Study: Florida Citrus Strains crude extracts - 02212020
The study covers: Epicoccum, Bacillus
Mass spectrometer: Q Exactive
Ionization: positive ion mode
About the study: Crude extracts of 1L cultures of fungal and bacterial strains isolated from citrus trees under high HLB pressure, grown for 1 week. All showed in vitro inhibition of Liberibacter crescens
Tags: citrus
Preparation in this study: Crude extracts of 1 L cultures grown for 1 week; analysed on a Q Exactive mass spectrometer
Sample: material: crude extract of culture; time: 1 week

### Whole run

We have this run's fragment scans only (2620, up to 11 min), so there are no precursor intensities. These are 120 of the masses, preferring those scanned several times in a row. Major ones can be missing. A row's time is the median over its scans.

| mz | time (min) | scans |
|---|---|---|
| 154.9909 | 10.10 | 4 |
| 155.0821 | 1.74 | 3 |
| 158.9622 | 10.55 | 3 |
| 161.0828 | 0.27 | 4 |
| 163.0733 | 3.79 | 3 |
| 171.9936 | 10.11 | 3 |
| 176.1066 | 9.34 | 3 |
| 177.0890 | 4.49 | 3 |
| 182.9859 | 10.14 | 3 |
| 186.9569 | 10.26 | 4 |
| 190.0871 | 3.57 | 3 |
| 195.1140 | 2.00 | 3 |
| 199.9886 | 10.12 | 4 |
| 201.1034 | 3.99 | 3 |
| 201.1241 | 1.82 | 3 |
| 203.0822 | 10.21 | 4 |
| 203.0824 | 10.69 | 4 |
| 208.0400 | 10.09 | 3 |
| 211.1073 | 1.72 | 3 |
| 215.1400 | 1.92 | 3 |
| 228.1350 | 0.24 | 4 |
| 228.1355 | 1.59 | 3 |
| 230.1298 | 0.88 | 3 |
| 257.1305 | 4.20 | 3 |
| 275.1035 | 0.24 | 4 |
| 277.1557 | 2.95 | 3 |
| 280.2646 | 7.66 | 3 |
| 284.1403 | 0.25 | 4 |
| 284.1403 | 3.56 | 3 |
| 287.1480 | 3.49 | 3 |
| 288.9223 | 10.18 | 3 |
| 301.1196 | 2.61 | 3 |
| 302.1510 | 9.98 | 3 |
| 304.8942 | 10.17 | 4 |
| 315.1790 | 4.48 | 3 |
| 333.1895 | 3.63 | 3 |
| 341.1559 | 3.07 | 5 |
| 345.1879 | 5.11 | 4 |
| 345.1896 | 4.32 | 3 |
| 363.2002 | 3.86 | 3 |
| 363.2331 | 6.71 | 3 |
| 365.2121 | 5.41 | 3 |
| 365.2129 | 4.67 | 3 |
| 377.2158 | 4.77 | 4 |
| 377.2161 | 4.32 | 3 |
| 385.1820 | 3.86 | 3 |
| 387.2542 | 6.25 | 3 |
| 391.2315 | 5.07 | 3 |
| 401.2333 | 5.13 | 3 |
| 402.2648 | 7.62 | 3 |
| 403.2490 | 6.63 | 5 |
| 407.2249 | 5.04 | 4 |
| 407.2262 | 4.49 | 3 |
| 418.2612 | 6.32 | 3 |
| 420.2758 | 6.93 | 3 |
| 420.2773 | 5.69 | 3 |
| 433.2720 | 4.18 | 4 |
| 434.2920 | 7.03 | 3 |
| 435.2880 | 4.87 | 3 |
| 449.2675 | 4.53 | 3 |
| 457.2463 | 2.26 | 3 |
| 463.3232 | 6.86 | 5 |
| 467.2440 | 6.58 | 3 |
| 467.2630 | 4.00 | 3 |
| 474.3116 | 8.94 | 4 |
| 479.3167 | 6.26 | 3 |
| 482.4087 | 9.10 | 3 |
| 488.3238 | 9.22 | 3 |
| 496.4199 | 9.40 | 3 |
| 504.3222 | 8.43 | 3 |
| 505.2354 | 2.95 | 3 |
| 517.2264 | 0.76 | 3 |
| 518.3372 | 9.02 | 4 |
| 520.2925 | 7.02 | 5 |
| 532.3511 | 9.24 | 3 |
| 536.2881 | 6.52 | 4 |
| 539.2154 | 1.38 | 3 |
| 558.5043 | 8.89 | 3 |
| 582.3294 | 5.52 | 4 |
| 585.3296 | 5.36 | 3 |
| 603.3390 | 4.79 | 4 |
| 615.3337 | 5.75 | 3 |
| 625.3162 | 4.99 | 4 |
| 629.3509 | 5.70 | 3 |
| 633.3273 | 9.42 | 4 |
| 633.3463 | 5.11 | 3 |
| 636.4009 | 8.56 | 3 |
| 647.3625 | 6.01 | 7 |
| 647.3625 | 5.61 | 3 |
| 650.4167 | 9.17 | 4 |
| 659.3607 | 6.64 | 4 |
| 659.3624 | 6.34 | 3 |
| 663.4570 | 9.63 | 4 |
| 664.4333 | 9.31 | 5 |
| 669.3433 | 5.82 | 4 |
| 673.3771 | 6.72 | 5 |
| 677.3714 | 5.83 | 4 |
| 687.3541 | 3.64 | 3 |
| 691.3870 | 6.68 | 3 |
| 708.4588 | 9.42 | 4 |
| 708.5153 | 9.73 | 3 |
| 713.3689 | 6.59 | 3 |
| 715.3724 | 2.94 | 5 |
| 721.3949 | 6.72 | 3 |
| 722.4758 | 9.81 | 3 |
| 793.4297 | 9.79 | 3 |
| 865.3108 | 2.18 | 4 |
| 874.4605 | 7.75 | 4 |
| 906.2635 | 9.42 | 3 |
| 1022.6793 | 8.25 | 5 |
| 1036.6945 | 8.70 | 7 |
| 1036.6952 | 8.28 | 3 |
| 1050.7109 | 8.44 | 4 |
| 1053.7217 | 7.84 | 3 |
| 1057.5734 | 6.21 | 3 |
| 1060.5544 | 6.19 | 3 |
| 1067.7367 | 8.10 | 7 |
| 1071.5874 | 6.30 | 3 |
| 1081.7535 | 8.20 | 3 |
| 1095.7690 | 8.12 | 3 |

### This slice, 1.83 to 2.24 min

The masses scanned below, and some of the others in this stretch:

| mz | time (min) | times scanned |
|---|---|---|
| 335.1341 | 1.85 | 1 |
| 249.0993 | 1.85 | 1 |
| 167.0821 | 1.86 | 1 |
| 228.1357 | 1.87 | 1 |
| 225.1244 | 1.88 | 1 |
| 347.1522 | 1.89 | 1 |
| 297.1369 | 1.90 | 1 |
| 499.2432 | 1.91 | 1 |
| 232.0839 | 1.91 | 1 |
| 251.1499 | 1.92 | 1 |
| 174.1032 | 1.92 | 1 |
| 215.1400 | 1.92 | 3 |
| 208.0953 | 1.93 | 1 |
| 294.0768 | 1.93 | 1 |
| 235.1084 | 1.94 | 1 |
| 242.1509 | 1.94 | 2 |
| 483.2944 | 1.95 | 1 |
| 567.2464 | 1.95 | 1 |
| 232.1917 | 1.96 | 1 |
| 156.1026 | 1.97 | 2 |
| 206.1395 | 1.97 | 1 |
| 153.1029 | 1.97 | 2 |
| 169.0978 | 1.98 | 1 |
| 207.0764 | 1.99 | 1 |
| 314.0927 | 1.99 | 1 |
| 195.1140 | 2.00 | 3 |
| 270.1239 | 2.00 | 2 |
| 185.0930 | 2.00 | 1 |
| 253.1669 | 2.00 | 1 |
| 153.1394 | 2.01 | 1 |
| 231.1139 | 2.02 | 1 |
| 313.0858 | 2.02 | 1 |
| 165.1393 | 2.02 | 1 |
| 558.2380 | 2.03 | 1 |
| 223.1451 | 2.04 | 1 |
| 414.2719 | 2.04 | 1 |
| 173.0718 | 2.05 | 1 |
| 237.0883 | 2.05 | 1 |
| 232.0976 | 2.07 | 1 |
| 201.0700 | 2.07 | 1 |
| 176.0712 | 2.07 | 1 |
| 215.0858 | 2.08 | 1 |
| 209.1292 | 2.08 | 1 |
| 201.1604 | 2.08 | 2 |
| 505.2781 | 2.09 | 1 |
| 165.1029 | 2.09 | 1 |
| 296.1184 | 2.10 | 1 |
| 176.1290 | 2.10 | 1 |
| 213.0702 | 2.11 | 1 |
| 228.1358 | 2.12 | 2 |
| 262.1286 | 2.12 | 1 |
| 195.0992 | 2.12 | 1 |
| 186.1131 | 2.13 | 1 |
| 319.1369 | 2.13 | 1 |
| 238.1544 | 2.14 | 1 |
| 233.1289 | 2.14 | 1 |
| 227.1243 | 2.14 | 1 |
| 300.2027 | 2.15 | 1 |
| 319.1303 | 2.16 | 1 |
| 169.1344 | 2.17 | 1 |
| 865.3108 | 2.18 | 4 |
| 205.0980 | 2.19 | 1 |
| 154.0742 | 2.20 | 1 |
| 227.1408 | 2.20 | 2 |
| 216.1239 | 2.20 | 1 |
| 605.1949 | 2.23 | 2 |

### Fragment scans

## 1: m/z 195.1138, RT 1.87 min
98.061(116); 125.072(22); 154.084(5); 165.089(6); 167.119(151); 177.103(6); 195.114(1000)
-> Ion formula C10H15N2O2+; adduct and structure open.
Peak assignments: 98.061 C5H8NO+; 125.072 C6H9N2O+; 167.119 C9H15N2O+; 177.103 C10H13N2O+; 195.114 C10H15N2O2+ (precursor)

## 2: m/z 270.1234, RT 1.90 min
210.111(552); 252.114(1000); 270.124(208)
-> Likely formula C15H15N3O2 ([M+H]+, ion C15H16N3O2+). This scan alone may not settle the call.
Peak assignments: 252.114 C15H14N3O+; 270.124 C15H16N3O2+ (precursor)

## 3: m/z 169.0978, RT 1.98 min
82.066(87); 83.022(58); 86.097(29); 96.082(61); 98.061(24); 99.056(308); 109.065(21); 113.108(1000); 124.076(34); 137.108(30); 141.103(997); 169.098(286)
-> Ion formula C8H13N2O2+; adduct and structure open.
Peak assignments: 82.066 C5H8N+; 96.082 C6H10N+; 99.056 C4H7N2O+; 113.108 C6H13N2+; 141.103 C7H13N2O+; 169.098 C8H13N2O2+ (precursor)

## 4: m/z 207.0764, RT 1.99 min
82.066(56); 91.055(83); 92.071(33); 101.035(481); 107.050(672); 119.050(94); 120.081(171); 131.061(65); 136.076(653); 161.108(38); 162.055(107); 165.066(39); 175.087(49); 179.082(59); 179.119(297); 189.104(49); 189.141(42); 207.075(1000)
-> Losses from the precursor: CH3NO to 162.055. Ranked ion formulas (unconfirmed): C10H11N2O3+, score 0.84. If right, neutral C10H10N2O3, [M+H]+. Assuming C10H11N2O3+: fragment formulas: 179.082 C9H11N2O2+, 165.066 C8H9N2O2+, 162.055 C9H8NO2+, 136.076 C8H10NO+, 131.061 C8H7N2+, 120.081 C8H10N+, 119.050 C8H7O+, 107.050 C7H7O+, 101.035 C3H5N2O2+, 91.055 C7H7+, 82.066 C5H8N+.

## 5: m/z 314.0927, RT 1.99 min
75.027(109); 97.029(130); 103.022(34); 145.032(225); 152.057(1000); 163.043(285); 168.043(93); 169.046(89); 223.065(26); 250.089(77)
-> Likely CSCC1OC(n2cnc3c(=O)[nH]c(N)nc32)C(O)C1O (C11H15N5O4S, [M+H]+).
Peak assignments: 75.027 C3H7S+; 97.029 C5H5O2+; 145.032 C6H9O2S+; 152.057 C5H6N5O+ protonated guanine; 163.043 C6H11O3S+ from *C1OC(CSC)C(O)C1O
Possible structures for C11H15N5O4S [M+H]+ (probability): CSCC1OC(n2cnc3c(=O)[nH]c(N)nc32)C(O)C1O, p=74%; none of these, p=26%

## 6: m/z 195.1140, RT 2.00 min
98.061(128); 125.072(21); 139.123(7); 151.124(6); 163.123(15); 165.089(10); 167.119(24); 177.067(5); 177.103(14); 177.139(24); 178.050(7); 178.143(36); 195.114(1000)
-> Best ion formula, uncertain: C10H15N2O2+.
Peak assignments: 98.061 C5H8NO+; 125.072 C6H9N2O+; 139.123 C8H15N2+; 151.124 C9H15N2+; 167.119 C9H15N2O+; 177.103 C10H13N2O+; 195.114 C10H15N2O2+ (precursor)

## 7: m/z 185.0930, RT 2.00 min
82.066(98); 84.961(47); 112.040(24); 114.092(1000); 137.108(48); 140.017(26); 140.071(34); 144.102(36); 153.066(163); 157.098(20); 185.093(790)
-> Best ion formula, uncertain: C8H13N2O3+.
Peak assignments: 82.066 C5H8N+; 114.092 C6H12NO+; 153.066 C7H9N2O2+; 185.093 C8H13N2O3+ (precursor)

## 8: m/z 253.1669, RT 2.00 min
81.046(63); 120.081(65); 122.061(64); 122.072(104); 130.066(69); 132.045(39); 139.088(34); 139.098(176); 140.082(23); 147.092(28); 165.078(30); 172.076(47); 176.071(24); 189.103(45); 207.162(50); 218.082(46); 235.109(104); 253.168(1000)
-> Best ion formula, uncertain: C12H21N4O2+.
Peak assignments: 81.046 C4H5N2+; 120.081 C8H10N+; 122.061 C7H8NO+; 122.072 C6H8N3+; 130.066 C9H8N+; 132.045 C8H6NO+; 139.088 C7H11N2O+; 139.098 C6H11N4+; 140.082 C6H10N3O+; 147.092 C9H11N2+; 165.078 C7H9N4O+; 189.103 C11H13N2O+; 207.162 C11H19N4+; 253.168 C12H21N4O2+ (precursor)

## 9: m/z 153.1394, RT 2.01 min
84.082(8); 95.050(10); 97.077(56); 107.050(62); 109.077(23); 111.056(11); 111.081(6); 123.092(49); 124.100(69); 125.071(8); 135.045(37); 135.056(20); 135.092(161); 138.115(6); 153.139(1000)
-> Best ion formula, uncertain: C9H17N2+.

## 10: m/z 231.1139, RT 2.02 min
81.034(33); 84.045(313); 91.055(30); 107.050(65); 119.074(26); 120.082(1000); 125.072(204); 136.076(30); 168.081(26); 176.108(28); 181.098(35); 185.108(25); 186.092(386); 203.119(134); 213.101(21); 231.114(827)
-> Ion formula C13H15N2O2+; adduct and structure open.
Peak assignments: 84.045 C4H6NO+; 107.050 C7H7O+; 120.082 C8H10N+; 125.072 C6H9N2O+; 186.092 C12H12NO+; 203.119 C12H15N2O+; 231.114 C13H15N2O2+ (precursor)

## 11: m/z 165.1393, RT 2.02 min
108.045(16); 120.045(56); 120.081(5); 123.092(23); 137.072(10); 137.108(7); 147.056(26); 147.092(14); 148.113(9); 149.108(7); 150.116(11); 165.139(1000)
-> Best ion formula, uncertain: C10H17N2+.

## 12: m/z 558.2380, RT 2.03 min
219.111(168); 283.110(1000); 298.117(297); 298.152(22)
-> Best ion formula, uncertain: C30H32N5O6+.
Peak assignments: 283.110 C16H15N2O3+; 298.117 C13H18N2O6+•

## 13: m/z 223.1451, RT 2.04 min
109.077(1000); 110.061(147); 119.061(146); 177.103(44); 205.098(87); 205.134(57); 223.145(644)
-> Ion formula C12H19N2O2+; adduct and structure open.
Peak assignments: 109.077 C6H9N2+; 110.061 C6H8NO+; 119.061 C7H7N2+; 177.103 C10H13N2O+; 205.134 C12H17N2O+; 223.145 C12H19N2O2+ (precursor)

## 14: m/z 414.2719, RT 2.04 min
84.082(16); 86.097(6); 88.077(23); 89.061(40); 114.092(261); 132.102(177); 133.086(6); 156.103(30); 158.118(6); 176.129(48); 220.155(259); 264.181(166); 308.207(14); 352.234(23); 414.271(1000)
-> Likely formula C18H39NO9 ([M+H]+, ion C18H40NO9+).
Peak assignments: 84.082 C5H10N+; 88.077 C4H10NO+; 89.061 C4H9O2+; 114.092 C6H12NO+; 132.102 C6H14NO2+; 156.103 C8H14NO2+; 176.129 C8H18NO3+; 220.155 C10H22NO4+; 264.181 C12H26NO5+; 308.207 C14H30NO6+; 352.234 C16H34NO7+; 414.271 C18H40NO9+ (precursor)

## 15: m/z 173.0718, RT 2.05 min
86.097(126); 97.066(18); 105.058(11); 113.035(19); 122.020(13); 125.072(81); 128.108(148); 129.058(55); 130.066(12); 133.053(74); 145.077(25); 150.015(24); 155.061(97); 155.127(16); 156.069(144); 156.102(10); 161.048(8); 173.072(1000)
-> Likely formula C10H8N2O ([M+H]+, ion C10H9N2O+).

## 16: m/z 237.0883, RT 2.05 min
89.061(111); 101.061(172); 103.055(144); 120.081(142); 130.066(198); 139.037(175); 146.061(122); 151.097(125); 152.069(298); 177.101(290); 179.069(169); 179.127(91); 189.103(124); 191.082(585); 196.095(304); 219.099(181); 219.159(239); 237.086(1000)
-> Losses from the precursor: CH2O2 to 191.082. Fragments with one fitting formula: 151.097 C6H15O4+, 130.066 C9H8N+, 120.081 C8H10N+, 103.055 C8H7+, 101.061 C5H9O2+, 89.061 C4H9O2+. Often a marker: 130.066 (indole methylene), 120.081 (phenylalanine immonium), 89.061 (polyethylene glycol unit); isomers are possible.

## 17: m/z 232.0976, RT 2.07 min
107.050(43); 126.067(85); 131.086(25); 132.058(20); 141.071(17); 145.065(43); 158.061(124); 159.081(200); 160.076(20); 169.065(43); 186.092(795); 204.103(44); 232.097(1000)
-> Ion formula C13H14NO3+; adduct and structure open.
Peak assignments: 107.050 C7H7O+; 145.065 C10H9O+; 158.061 C10H8NO+; 159.081 C11H11O+; 169.065 C12H9O+; 186.092 C12H12NO+; 204.103 C12H14NO2+; 232.097 C13H14NO3+ (precursor)

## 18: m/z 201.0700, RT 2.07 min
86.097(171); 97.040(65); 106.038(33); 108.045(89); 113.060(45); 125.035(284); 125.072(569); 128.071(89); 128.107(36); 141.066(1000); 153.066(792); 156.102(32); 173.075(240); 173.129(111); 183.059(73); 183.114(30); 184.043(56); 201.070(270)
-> Best ion formula, uncertain: C8H13N2O2S+.
Peak assignments: 86.097 C5H12N+; 97.040 C4H5N2O+; 108.045 C6H6NO+; 113.060 C6H9O2+; 125.035 C5H5N2O2+; 125.072 C6H9N2O+; 128.071 C6H10NO2+; 141.066 C6H9N2O2+; 153.066 C7H9N2O2+; 173.075 C7H13N2OS+; 183.059 C8H11N2OS+; 184.043 C8H10NO2S+; 201.070 C8H13N2O2S+ (precursor)

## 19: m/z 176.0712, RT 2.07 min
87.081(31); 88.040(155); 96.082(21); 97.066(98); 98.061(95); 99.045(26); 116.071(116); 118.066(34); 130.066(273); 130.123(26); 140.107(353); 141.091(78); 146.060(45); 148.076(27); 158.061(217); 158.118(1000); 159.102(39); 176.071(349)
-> Likely formula C10H9NO2 ([M+H]+, ion C10H10NO2+).

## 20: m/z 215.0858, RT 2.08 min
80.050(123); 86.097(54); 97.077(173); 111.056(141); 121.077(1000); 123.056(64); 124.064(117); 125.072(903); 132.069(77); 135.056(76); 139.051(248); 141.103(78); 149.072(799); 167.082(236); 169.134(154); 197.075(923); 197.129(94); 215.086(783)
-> Likely formula C9H14N2O2S ([M+H]+, ion C9H15N2O2S+).
Peak assignments: 80.050 C5H6N+; 86.097 C5H12N+; 97.077 C5H9N2+; 111.056 C5H7N2O+; 121.077 C7H9N2+; 123.056 C6H7N2O+; 124.064 C6H8N2O+•; 125.072 C6H9N2O+; 135.056 C7H7N2O+; 139.051 C6H7N2O2+; 141.103 C7H13N2O+; 149.072 C8H9N2O+; 167.082 C8H11N2O2+; 197.075 C9H13N2OS+; 215.086 C9H15N2O2S+ (precursor)

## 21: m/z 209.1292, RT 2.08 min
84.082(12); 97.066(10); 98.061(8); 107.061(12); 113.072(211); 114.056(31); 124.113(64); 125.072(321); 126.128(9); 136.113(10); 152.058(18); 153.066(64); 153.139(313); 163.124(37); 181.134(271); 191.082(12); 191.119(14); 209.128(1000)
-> Ion formula C11H17N2O2+; adduct and structure open.
Peak assignments: 113.072 C5H9N2O+; 114.056 C5H8NO2+; 124.113 C8H14N+; 125.072 C6H9N2O+; 153.066 C7H9N2O2+; 153.139 C9H17N2+; 163.124 C10H15N2+; 181.134 C10H17N2O+; 191.119 C11H15N2O+; 209.128 C11H17N2O2+ (precursor)

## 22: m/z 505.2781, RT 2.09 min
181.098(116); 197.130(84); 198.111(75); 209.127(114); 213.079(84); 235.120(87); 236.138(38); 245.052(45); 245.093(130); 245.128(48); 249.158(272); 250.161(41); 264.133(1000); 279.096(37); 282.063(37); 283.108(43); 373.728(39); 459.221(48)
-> [2M+Na]+ of C11H19N3O3; a weak lead is CC(C)CC1NC(=O)C(CCC(N)=O)NC1=O or something close to it. Another ion of the same compound would help confirm this.
Peak assignments: 181.098 C9H13N2O2+; 197.130 C10H17N2O2+; 198.111 C8H17NNaO3+; 209.127 C9H18N2NaO2+; 213.079 C11H9N4O+; 235.120 C11H15N4O2+; 245.052 C7H9N4O6+; 245.093 C13H13N2O3+; 245.128 C12H18N2NaO2+; 249.158 C12H22N2NaO2+; 264.133 C11H19N3NaO3+

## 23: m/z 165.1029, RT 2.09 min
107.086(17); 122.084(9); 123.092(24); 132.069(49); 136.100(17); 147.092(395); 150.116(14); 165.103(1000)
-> Ion formula C9H13N2O+; adduct and structure open.
Peak assignments: 107.086 C8H11+; 123.092 C7H11N2+; 132.069 C8H8N2+•; 147.092 C9H11N2+; 165.103 C9H13N2O+ (precursor)

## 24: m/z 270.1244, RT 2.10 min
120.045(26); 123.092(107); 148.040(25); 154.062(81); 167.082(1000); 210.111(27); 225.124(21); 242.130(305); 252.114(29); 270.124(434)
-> Likely formula C15H15N3O2 ([M+H]+, ion C15H16N3O2+).
Peak assignments: 123.092 C7H11N2+; 154.062 C6H8N3O2+; 167.082 C8H11N2O2+; 242.130 C14H16N3O+; 270.124 C15H16N3O2+ (precursor)

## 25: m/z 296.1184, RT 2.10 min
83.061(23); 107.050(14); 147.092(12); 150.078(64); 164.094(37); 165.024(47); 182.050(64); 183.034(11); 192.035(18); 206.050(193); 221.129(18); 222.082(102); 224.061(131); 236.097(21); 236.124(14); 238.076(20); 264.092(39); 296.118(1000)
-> Losses from the precursor: CH4O to 264.092, C2H4O2 to 236.097. Ranked ion formulas (unconfirmed): C12H18N5O2S+, score 0.82. If right, neutral C12H17N5O2S, [M+H]+. Assuming C12H18N5O2S+: assigned product ions: 264.092 C11H14N5OS+, 238.076 C9H12N5OS+, 236.097 C10H14N5S+, 224.061 C8H10N5OS+, 222.082 C9H12N5S+, 206.050 C8H8N5S+, 192.035 C7H6N5S+, 183.034 C6H7N4OS+, 182.050 C6H8N5S+, 165.024 C6H5N4S+, 164.094 C7H10N5+, 150.078 C6H8N5+, 147.092 C9H11N2+, 107.050 C7H7O+, 83.061 C4H7N2+.

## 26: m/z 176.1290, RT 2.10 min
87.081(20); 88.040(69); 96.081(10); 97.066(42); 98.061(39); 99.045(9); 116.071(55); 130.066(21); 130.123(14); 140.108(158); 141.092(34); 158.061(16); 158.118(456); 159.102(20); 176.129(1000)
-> Ion formula C8H18NO3+; adduct and structure open.
Peak assignments: 87.081 C5H11O+; 88.040 C3H6NO2+; 97.066 C6H9O+; 98.061 C5H8NO+; 116.071 C5H10NO2+; 140.108 C8H14NO+; 141.092 C8H13O2+; 158.118 C8H16NO2+; 159.102 C8H15O3+; 176.129 C8H18NO3+ (precursor)

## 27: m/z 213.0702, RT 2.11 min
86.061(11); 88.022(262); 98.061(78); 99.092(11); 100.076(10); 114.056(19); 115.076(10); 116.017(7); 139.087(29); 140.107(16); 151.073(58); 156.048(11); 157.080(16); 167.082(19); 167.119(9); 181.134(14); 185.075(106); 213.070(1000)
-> [M+H]+ of C9H12N2O2S; a weak lead is 5-thia-1,7-diazatricyclo[7.3.0.03,7]dodecane-2,8-dione, O=C1C2CSCN2C(=O)C2CCCN12 or something close to it.
Peak assignments: 86.061 C4H8NO+; 88.022 C3H6NS+; 98.061 C5H8NO+; 99.092 C5H11N2+; 114.056 C5H8NO2+; 139.087 C7H11N2O+; 156.048 C7H10NOS+; 157.080 C7H13N2S+; 167.082 C8H11N2O2+; 185.075 C8H13N2OS+; 213.070 C9H13N2O2S+ (precursor)

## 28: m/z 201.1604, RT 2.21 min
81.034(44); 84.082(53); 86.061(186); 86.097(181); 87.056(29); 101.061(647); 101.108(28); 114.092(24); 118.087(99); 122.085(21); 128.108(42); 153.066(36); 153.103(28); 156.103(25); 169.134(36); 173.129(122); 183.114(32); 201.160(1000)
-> Likely formula C10H20N2O2 ([M+H]+, ion C10H21N2O2+).
Peak assignments: 81.034 C5H5O+; 84.082 C5H10N+; 86.061 C4H8NO+; 86.097 C5H12N+; 87.056 C3H7N2O+; 101.061 C5H9O2+; 101.108 C5H13N2+; 118.087 C5H12NO2+; 128.108 C7H14NO+; 153.103 C8H13N2O+; 169.134 C9H17N2O+; 173.129 C8H17N2O2+; 201.160 C10H21N2O2+ (precursor)

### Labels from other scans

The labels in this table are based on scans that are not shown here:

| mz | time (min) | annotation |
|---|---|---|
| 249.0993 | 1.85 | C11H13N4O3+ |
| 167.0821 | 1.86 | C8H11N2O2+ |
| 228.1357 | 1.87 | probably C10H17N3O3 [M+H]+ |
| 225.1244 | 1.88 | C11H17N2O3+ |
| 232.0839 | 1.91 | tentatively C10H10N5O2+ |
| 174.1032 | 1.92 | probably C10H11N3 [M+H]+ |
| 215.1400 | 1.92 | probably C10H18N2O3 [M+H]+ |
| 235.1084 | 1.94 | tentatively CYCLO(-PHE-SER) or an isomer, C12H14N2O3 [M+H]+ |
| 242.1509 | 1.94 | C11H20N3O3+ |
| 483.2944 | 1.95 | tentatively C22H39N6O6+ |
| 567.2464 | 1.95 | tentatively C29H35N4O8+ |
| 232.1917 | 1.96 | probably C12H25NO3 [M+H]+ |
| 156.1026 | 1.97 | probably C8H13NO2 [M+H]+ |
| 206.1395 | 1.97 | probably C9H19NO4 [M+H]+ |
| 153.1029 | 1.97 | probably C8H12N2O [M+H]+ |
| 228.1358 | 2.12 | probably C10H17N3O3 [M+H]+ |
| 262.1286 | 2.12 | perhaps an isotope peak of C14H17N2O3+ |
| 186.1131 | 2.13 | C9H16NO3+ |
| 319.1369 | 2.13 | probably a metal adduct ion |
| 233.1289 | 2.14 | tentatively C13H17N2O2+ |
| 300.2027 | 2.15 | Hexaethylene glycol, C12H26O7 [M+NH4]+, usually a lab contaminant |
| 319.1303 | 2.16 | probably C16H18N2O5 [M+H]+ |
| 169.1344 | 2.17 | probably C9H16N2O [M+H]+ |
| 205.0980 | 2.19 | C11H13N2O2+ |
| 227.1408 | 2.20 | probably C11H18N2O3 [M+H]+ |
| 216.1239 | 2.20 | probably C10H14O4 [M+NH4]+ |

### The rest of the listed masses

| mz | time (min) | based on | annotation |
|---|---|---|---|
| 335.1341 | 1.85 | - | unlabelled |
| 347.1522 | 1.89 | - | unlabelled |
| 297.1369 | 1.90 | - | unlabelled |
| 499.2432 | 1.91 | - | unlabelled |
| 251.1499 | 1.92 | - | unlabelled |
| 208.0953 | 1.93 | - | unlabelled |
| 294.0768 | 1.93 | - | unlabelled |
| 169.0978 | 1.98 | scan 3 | C8H13N2O2+ |
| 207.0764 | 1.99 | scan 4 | unlabelled |
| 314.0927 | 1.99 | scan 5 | likely CSCC1OC(n2cnc3c(=O)[nH]c(N)nc32)C(O)C1O, C11H15N5O4S [M+H]+ |
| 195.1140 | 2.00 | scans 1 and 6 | C10H15N2O2+ |
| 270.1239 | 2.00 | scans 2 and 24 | probably C15H15N3O2 [M+H]+ |
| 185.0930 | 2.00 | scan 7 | tentatively C8H13N2O3+ |
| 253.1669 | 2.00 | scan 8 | tentatively C12H21N4O2+ |
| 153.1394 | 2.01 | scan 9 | tentatively C9H17N2+ |
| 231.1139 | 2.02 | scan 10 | C13H15N2O2+ |
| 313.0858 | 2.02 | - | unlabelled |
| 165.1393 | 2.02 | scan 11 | tentatively C10H17N2+ |
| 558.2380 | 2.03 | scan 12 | tentatively C30H32N5O6+ |
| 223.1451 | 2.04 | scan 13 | C12H19N2O2+ |
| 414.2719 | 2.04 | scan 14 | probably C18H39NO9 [M+H]+ |
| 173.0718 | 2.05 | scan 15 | probably C10H8N2O [M+H]+ |
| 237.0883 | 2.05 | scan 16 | unlabelled |
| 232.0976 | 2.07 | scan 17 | C13H14NO3+ |
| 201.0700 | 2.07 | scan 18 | tentatively C8H13N2O2S+ |
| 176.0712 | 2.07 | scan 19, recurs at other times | probably C10H9NO2 [M+H]+ (perhaps background, or a peak's tail) |
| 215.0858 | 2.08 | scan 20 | probably C9H14N2O2S [M+H]+ |
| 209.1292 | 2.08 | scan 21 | C11H17N2O2+ |
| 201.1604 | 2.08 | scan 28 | probably C10H20N2O2 [M+H]+ |
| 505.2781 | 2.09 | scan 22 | tentatively CC(C)CC1NC(=O)C(CCC(N)=O)NC1=O or an isomer, C11H19N3O3 [2M+Na]+ |
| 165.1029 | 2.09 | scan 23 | C9H13N2O+ |
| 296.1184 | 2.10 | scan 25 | unlabelled |
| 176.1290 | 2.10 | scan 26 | C8H18NO3+ |
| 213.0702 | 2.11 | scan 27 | tentatively 5-thia-1,7-diazatricyclo[7.3.0.03,7]dodecane-2,8-dione or an isomer, C9H12N2O2S [M+H]+ |
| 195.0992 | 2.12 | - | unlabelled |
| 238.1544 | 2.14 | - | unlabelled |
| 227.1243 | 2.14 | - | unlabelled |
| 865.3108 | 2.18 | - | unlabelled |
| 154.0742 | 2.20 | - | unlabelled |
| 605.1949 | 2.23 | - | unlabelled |